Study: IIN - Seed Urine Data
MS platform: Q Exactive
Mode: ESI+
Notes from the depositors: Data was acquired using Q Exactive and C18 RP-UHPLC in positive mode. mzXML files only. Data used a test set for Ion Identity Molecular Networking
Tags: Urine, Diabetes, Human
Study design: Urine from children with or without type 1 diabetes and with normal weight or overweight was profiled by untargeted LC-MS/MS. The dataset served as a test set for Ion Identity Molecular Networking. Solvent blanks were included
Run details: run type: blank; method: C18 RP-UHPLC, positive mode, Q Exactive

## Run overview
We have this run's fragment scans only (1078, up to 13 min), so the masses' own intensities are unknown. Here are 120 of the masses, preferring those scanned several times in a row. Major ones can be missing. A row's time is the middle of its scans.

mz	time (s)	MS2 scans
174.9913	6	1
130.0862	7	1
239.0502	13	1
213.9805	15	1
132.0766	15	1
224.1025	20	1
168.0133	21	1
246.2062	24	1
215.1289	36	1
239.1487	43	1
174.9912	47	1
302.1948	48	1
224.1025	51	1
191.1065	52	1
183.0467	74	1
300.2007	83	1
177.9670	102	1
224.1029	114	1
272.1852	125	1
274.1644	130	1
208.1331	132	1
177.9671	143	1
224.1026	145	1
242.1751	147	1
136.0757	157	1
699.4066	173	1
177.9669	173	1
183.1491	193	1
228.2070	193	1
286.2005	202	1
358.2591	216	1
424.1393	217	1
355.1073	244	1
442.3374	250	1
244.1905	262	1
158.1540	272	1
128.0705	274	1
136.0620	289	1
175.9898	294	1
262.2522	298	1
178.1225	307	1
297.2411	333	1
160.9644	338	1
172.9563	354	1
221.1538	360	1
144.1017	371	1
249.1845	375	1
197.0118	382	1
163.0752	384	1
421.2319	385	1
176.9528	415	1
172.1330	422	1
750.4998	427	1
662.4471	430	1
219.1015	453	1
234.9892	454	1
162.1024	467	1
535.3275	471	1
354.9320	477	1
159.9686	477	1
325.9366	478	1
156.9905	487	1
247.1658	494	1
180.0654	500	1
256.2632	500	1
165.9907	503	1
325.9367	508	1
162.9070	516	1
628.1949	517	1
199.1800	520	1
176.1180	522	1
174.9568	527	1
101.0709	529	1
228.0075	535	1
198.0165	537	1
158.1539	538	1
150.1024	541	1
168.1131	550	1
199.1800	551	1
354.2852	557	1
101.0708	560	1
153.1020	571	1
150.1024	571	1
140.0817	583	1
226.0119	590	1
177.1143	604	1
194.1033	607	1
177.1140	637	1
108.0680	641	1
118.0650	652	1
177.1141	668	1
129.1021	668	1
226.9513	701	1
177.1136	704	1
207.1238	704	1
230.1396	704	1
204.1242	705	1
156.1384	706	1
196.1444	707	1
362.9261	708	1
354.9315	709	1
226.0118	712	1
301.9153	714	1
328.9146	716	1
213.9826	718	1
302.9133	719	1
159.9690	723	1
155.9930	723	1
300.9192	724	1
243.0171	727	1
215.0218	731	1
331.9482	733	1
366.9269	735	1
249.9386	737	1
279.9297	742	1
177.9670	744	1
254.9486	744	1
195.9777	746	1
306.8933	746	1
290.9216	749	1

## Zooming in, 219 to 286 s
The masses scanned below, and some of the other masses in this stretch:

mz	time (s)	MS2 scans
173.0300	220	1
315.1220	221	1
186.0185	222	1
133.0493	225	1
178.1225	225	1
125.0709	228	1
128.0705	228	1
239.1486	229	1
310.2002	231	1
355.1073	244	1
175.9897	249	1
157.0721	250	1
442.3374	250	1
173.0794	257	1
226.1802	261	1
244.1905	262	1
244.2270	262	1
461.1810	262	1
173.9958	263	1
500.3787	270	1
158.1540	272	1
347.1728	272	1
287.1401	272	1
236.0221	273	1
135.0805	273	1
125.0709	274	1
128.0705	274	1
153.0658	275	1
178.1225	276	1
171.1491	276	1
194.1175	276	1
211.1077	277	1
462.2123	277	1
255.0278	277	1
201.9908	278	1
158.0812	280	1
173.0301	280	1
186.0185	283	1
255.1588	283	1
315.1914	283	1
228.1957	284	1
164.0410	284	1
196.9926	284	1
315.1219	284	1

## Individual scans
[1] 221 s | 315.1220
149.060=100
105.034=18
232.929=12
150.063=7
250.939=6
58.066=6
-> Best ion formula, uncertain: C18H19O5+. May be an in-source fragment.
Peak assignments: m/z 149.060 C9H9O2+; m/z 105.034 C7H5O+

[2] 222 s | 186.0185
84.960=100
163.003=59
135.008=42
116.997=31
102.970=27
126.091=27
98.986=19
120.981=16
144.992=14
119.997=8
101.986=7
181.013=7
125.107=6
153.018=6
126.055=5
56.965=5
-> No confident match or formula.

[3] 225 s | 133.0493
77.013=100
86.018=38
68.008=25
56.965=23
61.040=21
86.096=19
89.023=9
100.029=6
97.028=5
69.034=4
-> Low-mass fragments fit 89.023 C3H5O3+.

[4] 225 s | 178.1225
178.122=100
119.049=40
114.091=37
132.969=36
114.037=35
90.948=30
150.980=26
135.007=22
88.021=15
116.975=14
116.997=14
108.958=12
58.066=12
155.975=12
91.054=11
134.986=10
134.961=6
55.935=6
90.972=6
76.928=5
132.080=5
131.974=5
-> The ion is C11H16NO+. Some main peaks are unassigned, so the spectrum may be mixed.

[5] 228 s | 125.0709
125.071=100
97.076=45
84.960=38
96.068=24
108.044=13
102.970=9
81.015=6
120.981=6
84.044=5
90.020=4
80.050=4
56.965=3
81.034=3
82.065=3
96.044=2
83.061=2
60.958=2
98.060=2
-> Ion C6H9N2O+, likely [M+H]+ of C6H8N2O; structure open.
Peak assignments: m/z 125.071 C6H9N2O+ (precursor); m/z 108.044 C6H6NO+; m/z 98.060 C5H8NO+; m/z 97.076 C5H9N2+; m/z 96.044 C5H6NO+; m/z 84.044 C4H6NO+; m/z 83.061 C4H7N2+; m/z 82.065 C5H8N+; m/z 81.034 C5H5O+; m/z 80.050 C5H6N+

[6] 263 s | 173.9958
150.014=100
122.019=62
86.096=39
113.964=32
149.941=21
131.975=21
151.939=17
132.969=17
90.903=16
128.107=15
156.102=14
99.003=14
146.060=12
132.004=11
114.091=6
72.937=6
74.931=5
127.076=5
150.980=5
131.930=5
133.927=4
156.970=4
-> Unknown.

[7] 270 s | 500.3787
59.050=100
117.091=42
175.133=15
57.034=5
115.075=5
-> [M+NH4]+ of C24H50O9, probably PPG (8), CC(O)COC(C)COC(C)COC(C)COC(C)COC(C)COC(C)COC(C)CO. Class: Organooxygen compounds.
Peak assignments: m/z 175.133 C9H19O3+; m/z 117.091 C6H13O2+; m/z 115.075 C6H11O2+; m/z 59.050 C3H7O+; m/z 57.034 C3H5O+
Ranked candidates for C24H50O9 [M+NH4]+: PPG (8), CC(O)COC(C)COC(C)COC(C)COC(C)COC(C)COC(C)COC(C)CO: 0.72; CC(O)COC(C)COC(C)COC(C)COCC(C)OCC(C)OCC(C)OCC(C)O: 0.06; something else: 0.22

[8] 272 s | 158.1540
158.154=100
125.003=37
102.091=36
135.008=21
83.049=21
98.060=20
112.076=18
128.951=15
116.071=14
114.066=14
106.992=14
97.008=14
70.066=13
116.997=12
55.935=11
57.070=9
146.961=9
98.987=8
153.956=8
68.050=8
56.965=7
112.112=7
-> Ion C9H20NO+, likely [M+H]+ of C9H19NO; structure open. Some main peaks are unassigned, so the spectrum may be mixed.

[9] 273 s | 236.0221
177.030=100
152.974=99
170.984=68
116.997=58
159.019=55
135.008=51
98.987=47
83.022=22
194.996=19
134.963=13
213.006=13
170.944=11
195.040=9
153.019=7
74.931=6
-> Likely calcium adduct ion: CaC7H8N4O3+.

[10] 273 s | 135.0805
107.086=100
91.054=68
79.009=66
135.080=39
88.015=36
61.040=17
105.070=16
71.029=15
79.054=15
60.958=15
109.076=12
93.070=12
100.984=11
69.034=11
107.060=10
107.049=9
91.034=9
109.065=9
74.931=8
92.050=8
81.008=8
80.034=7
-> Ion C9H11O+, likely [M+H]+ of C9H10O; structure open.
Peak assignments: m/z 135.080 C9H11O+ (precursor); m/z 109.065 C7H9O+; m/z 107.086 C8H11+; m/z 107.049 C7H7O+; m/z 105.070 C8H9+; m/z 93.070 C7H9+; m/z 91.054 C7H7+; m/z 79.054 C6H7+; m/z 69.034 C4H5O+

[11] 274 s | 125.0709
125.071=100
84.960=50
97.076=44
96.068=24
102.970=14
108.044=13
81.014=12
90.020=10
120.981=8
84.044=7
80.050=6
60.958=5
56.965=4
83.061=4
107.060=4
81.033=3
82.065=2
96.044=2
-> Ion C6H9N2O+, likely [M+H]+ of C6H8N2O; structure open.
Peak assignments: m/z 125.071 C6H9N2O+ (precursor); m/z 108.044 C6H6NO+; m/z 107.060 C6H7N2+; m/z 97.076 C5H9N2+; m/z 96.044 C5H6NO+; m/z 84.044 C4H6NO+; m/z 83.061 C4H7N2+; m/z 82.065 C5H8N+; m/z 81.033 C5H5O+; m/z 80.050 C5H6N+

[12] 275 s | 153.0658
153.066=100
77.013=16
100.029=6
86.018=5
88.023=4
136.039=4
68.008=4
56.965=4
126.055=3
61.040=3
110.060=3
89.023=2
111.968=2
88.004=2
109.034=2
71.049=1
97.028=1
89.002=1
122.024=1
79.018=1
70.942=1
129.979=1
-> [M+H]+ of C7H8N2O2, probably N1-Methyl-2-pyridone-5-carboxamide, Cn1cc(C(N)=O)ccc1=O.

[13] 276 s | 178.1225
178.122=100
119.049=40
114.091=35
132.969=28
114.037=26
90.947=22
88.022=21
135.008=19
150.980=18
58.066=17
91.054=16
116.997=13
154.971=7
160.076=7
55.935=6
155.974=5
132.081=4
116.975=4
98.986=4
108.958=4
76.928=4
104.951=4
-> Best ion formula, uncertain: C11H16NO+.

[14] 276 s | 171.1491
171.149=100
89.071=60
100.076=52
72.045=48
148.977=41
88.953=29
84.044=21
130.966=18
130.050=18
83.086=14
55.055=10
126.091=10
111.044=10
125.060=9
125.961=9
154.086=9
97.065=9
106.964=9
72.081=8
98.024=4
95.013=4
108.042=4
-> Ion C9H19N2O+, likely [M+H]+ of C9H18N2O; structure open.
Peak assignments: m/z 171.149 C9H19N2O+ (precursor); m/z 126.091 C7H12NO+; m/z 100.076 C5H10NO+; m/z 97.065 C6H9O+; m/z 89.071 C3H9N2O+; m/z 84.044 C4H6NO+; m/z 83.086 C6H11+; m/z 72.081 C4H10N+; m/z 72.045 C3H6NO+; m/z 55.055 C4H7+

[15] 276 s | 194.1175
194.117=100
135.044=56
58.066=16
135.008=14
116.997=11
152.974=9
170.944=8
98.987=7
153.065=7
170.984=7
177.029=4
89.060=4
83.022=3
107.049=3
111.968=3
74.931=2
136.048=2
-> Ion C11H16NO2+, likely [M+H]+ of C11H15NO2; structure open.
Peak assignments: m/z 194.117 C11H16NO2+ (precursor); m/z 135.044 C8H7O2+; m/z 107.049 C7H7O+; m/z 58.066 C3H8N+

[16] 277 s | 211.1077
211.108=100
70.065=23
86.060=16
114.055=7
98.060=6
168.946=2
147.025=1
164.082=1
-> Tentatively Cyclic-Pro-hyp, O=C1C2CC(O)CN2C(=O)C2CCCN12 or a related isomer (C10H14N2O3, [M+H]+). Class: Carboxylic acids and derivatives.
Peak assignments: m/z 211.108 C10H15N2O3+ (precursor); m/z 114.055 C5H8NO2+; m/z 98.060 C5H8NO+; m/z 86.060 C4H8NO+; m/z 70.065 C4H8N+

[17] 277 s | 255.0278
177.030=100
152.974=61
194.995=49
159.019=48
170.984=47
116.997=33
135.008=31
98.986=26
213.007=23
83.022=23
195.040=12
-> Formula candidates: C9H8ClN4O3+, score 0.18.

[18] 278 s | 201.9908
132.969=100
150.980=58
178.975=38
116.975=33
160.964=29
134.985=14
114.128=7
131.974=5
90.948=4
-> Reads as inorganic or metal-containing ion.

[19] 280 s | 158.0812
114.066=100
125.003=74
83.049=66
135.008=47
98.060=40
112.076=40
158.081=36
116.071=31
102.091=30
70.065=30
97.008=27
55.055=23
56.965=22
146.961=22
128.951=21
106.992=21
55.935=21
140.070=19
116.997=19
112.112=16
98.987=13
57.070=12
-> Ion C7H12NO3+, likely [M+H]+ of C7H11NO3; structure open.

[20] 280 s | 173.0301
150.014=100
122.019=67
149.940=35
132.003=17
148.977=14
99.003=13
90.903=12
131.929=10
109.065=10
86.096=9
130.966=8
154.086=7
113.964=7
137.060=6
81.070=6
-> No confident match or formula.

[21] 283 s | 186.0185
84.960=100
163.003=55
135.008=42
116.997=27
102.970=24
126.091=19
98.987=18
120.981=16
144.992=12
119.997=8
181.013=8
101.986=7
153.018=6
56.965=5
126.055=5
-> Best ion formula, uncertain: C10H4NO3+. May be an in-source fragment. Some main peaks are unassigned, so the spectrum may be mixed.

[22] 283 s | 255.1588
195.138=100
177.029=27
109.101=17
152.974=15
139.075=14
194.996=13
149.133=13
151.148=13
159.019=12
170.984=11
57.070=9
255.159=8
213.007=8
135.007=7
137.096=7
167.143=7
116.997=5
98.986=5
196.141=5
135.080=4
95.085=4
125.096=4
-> Ion C14H23O4+, likely [M+H]+ of C14H22O4; structure open.
Peak assignments: m/z 255.159 C14H23O4+ (precursor); m/z 195.138 C12H19O2+; m/z 167.143 C11H19O+; m/z 151.148 C11H19+; m/z 149.133 C11H17+; m/z 139.075 C8H11O2+; m/z 137.096 C9H13O+; m/z 135.080 C9H11O+; m/z 125.096 C8H13O+; m/z 109.101 C8H13+; m/z 95.085 C7H11+; m/z 57.070 C4H9+

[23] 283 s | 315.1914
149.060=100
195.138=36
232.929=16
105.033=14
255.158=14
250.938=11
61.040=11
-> Formula candidates: C15H27N2O5+, score 0.67. Top candidate: [M+H]+ of C15H26N2O5. Under C15H27N2O5+: assigned product ions: 255.158 C14H23O4+, 195.138 C12H19O2+, 149.060 C9H9O2+, 105.033 C7H5O+.

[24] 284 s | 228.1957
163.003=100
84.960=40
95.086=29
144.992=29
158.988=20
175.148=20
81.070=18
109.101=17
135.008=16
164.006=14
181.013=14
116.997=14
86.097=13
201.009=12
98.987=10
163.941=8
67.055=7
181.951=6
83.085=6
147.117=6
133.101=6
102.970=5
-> The ion is C13H26NO2+. Some main peaks are unassigned, so the spectrum may be mixed.

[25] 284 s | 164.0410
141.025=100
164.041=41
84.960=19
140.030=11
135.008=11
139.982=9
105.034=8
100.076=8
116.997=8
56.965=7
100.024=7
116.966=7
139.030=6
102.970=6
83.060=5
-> Not annotated.

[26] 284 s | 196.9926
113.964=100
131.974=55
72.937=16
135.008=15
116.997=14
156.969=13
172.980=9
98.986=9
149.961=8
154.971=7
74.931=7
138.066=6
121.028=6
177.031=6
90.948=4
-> Reads as inorganic or metal-containing ion.

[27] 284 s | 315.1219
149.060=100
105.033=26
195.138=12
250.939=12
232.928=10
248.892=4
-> Formula candidates: C18H19O5+, score 0.69. Top candidate: [M+H]+ of C18H18O5. Under C18H19O5+: fragments: 149.060 C9H9O2+, 105.033 C7H5O+.

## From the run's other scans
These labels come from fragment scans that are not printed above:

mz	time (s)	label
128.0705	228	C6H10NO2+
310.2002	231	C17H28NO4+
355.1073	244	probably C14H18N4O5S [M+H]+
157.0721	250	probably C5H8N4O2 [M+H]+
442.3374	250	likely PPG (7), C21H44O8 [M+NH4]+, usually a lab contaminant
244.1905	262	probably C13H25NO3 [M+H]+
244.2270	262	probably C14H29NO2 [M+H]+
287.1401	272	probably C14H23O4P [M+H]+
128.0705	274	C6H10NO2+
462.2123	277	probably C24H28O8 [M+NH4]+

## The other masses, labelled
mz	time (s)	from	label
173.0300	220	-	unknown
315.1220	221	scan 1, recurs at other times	tentatively C18H19O5+ (perhaps background, or a peak's tail)
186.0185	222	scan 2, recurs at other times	unknown (perhaps background, or a peak's tail)
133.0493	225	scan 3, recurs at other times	unknown (perhaps background, or a peak's tail)
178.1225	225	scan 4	probably C11H16NO+ (the spectrum may be mixed)
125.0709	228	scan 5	probably C6H8N2O [M+H]+
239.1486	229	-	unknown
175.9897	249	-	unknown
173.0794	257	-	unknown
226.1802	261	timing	probably [M+H-H2O]+ of the molecule that gives 244.1905 (C13H25NO3)
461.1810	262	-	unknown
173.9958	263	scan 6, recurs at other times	unknown (perhaps background, or a peak's tail)
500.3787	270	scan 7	likely PPG (8), C24H50O9 [M+NH4]+, usually a lab contaminant
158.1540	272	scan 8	probably C9H19NO [M+H]+ (the spectrum may be mixed)
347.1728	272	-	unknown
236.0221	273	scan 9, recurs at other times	probably a calcium adduct ion (perhaps background, or a peak's tail)
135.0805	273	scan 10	probably C9H10O [M+H]+
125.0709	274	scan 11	probably C6H8N2O [M+H]+
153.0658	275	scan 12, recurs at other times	likely N1-Methyl-2-pyridone-5-carboxamide, C7H8N2O2 [M+H]+ (perhaps background, or a peak's tail)
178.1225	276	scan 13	tentatively C11H16NO+
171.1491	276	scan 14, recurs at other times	probably C9H18N2O [M+H]+ (perhaps background, or a peak's tail)
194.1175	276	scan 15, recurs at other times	probably C11H15NO2 [M+H]+ (perhaps background, or a peak's tail)
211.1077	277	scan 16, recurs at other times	tentatively Cyclic-Pro-hyp or an isomer, C10H14N2O3 [M+H]+ (perhaps background, or a peak's tail)
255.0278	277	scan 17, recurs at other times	unknown (perhaps background, or a peak's tail)
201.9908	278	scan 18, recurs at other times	probably an inorganic or metal-containing ion (perhaps background, or a peak's tail)
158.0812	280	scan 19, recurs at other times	probably C7H11NO3 [M+H]+ (perhaps background, or a peak's tail)
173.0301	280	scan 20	unknown
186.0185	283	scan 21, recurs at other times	tentatively C10H4NO3+ (the spectrum may be mixed) (perhaps background, or a peak's tail)
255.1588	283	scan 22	probably C14H22O4 [M+H]+
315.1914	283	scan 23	unknown
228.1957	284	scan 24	probably C13H26NO2+ (the spectrum may be mixed)
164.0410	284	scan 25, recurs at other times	unknown (perhaps background, or a peak's tail)
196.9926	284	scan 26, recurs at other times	probably an inorganic or metal-containing ion (perhaps background, or a peak's tail)
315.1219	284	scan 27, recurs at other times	unknown (perhaps background, or a peak's tail)

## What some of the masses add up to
- At 262 s, 2 masses probably come from one molecule, C13H25NO3: 244.1905 [M+H]+ and 226.1802 [M+H-H2O]+.